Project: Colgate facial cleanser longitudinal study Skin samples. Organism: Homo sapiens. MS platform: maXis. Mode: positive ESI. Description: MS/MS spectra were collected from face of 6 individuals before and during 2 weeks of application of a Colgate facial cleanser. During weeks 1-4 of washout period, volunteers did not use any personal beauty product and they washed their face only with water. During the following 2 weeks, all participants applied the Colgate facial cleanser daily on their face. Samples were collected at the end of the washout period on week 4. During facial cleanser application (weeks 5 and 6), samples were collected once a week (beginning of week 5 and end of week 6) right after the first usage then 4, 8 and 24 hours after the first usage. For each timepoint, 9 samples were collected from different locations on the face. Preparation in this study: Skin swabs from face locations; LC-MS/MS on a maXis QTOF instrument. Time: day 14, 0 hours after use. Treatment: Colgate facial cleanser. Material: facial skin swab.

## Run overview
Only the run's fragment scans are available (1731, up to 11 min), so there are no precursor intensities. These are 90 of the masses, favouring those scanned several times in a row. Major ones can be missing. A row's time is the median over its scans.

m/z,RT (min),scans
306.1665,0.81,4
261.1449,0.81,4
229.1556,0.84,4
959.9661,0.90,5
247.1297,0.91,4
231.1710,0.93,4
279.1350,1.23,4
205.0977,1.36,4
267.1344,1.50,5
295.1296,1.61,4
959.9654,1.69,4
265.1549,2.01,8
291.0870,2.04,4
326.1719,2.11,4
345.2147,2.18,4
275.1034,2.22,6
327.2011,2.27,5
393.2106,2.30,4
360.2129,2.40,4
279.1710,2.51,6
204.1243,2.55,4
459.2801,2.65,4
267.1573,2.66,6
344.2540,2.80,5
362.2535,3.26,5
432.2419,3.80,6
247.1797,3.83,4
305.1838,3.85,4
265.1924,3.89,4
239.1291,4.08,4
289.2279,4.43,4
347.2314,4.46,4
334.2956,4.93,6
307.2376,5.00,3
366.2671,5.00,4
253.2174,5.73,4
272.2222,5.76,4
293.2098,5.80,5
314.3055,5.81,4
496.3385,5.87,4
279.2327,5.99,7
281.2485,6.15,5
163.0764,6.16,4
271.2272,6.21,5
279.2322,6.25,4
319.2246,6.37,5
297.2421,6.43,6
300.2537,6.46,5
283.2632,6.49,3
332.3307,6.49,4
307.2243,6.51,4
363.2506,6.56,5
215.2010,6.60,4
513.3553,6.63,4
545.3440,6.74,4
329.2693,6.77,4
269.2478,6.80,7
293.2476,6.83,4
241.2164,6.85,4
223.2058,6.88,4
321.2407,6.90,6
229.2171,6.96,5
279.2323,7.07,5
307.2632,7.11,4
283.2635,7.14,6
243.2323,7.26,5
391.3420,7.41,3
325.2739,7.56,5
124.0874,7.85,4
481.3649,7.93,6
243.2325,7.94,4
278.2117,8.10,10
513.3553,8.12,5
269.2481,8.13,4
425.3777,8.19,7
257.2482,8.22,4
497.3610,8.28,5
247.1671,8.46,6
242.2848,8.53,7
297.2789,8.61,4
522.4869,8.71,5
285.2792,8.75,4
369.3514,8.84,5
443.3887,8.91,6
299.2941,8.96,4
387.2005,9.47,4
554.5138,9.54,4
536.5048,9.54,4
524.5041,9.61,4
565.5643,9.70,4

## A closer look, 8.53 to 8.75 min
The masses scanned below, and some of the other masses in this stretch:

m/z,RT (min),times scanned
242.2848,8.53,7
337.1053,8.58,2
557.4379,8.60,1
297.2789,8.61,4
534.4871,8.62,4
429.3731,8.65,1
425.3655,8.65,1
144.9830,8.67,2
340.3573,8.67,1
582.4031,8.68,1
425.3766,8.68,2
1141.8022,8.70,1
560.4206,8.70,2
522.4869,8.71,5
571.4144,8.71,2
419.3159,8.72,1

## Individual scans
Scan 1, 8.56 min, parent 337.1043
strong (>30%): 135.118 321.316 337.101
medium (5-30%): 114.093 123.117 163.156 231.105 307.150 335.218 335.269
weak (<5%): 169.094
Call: Tentative composition C18H18NaO5+. This scan alone may not settle the call.

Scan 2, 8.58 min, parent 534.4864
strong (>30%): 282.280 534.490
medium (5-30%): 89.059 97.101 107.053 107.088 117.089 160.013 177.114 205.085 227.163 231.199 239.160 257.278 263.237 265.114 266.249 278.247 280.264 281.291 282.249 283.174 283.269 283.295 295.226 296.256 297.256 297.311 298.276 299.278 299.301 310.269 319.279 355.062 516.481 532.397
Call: Tentative composition C34H64NO3+.

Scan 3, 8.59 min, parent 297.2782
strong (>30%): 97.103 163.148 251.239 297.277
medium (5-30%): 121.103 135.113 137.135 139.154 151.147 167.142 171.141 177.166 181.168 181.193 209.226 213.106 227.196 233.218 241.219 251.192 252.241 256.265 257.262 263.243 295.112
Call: The ion is C19H37O2+. Some main peaks are unassigned, so the spectrum may be mixed.

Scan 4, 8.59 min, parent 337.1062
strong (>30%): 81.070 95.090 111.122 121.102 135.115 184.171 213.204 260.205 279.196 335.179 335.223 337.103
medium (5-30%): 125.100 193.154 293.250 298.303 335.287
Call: Tentative composition C18H18NaO5+. This scan alone may not settle the call.

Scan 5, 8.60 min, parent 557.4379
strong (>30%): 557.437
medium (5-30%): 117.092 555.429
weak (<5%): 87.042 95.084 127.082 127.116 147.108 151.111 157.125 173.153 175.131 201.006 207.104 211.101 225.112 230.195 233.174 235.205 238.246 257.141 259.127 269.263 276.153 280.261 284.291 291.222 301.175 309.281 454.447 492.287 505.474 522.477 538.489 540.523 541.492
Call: Tentative composition C30H62NaO7+. This ion alone may not settle the call.

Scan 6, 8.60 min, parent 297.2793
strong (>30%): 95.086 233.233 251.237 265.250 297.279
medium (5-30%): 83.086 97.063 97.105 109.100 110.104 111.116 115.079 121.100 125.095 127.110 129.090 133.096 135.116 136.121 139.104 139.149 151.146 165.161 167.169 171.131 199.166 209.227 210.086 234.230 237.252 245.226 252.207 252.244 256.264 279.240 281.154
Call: Tentative composition C19H37O2+.
Fragment ions:
- 83.086 C6H11+
- 95.086 C7H11+
- 109.100 C8H13+
- 111.116 C8H15+
- 121.100 C9H13+
- 125.095 C8H13O+
- 127.110 C8H15O+
- 129.090 C7H13O2+
- 135.116 C10H15+
- 139.149 C10H19+
- 209.227 C15H29+ (loss of C4H8O2)
- 245.226 C18H29+
- 251.237 C17H31O+ (loss of C2H6O)
- 265.250 C18H33O+ (loss of CH4O)
- 297.279 C19H37O2+ precursor

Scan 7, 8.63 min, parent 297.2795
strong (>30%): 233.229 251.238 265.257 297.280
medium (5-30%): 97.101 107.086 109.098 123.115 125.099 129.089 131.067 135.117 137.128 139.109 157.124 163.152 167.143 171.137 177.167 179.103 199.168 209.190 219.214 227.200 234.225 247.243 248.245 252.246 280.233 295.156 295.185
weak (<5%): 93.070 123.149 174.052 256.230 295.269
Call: Likely the lipid FA 18:1 methyl ester (C19H36O2, [M+H]+).

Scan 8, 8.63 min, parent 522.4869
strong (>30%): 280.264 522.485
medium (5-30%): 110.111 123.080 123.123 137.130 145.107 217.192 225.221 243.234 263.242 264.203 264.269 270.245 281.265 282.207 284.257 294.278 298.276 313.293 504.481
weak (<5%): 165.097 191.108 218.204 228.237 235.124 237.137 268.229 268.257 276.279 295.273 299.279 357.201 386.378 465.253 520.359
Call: A weak lead: Cer 33:2;O2, C33H63NO3, [M+H]+.

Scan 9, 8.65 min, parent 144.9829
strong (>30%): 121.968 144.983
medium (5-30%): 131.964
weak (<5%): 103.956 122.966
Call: Tentative composition C5H2N2NaS+. This scan alone may not settle the call.

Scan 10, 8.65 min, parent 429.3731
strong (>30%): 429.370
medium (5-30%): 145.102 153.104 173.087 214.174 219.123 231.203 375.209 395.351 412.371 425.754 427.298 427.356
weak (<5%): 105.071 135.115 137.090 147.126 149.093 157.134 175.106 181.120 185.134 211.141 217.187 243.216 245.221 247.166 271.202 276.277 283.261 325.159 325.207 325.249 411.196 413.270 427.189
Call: Tentative composition C29H49O2+.

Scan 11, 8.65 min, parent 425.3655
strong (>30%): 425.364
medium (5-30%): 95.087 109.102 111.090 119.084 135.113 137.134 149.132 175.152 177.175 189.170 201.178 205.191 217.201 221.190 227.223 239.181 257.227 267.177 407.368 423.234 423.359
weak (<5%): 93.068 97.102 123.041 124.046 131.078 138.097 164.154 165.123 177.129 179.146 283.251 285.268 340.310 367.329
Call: Tentative composition C26H49O4+. This scan alone may not settle the call.

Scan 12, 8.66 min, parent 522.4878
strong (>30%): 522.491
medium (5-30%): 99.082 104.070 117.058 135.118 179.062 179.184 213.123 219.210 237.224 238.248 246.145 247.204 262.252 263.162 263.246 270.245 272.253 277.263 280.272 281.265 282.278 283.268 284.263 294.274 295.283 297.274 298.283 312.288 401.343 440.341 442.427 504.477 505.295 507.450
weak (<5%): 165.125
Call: Tentative composition C33H64NO3+. This scan alone may not settle the call.

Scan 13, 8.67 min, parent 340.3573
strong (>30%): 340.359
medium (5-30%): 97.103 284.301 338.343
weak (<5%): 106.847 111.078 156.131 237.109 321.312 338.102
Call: Tentative composition C22H46NO+.

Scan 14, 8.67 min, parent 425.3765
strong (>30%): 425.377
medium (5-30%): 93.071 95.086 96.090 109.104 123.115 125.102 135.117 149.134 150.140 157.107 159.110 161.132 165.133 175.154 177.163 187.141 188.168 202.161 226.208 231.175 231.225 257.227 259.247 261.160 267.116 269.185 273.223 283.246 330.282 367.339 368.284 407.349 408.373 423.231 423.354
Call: Tentative composition C30H49O+.

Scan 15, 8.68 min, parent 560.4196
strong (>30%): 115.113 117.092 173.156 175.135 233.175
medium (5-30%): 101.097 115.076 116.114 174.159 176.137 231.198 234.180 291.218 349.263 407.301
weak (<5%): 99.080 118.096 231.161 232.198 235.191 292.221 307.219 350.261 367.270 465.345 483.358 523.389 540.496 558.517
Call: By mass alone: 115.113 C7H15O+, 115.076 C6H11O2+, 101.097 C6H13O+. No confident formula. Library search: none.

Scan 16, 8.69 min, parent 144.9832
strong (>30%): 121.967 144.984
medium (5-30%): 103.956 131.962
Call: Probably not a sample metabolite as such: chromium adduct ion, CrC2H7NO3+.

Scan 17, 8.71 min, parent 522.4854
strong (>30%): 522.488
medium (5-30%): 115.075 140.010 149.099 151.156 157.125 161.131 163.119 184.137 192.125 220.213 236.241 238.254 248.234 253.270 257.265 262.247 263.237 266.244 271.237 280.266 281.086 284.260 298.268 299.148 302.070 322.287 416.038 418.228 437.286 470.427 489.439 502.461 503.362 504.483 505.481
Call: The ion is C33H64NO3+. This scan alone may not settle the call.

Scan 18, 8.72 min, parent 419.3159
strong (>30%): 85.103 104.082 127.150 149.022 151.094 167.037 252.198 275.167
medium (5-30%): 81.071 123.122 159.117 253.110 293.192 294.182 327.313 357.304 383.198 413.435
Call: C26H43O4+; most likely C26H42O4 as [M+H]+. No structure assigned. Some main peaks are unassigned, so the spectrum may be mixed.

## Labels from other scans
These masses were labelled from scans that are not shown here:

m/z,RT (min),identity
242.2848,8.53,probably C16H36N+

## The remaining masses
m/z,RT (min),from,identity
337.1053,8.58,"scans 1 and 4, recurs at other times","tentatively C18H18NaO5+ (perhaps background, or a peak's tail)"
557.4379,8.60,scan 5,tentatively C30H62NaO7+
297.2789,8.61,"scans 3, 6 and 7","likely FA 18:1 methyl ester, C19H36O2 [M+H]+"
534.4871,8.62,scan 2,tentatively C34H64NO3+
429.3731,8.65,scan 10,tentatively C29H49O2+
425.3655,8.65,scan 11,tentatively C26H49O4+
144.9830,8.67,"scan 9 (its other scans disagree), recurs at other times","tentatively C5H2N2NaS+ (perhaps background, or a peak's tail)"
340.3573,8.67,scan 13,tentatively C22H46NO+
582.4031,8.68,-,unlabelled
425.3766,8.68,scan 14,tentatively C30H49O+
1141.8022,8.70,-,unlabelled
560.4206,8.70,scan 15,unlabelled
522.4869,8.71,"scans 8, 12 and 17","tentatively Cer 33:2;O2, C33H63NO3 [M+H]+"
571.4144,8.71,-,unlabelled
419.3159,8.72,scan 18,probably C26H42O4 [M+H]+ (the spectrum may be mixed)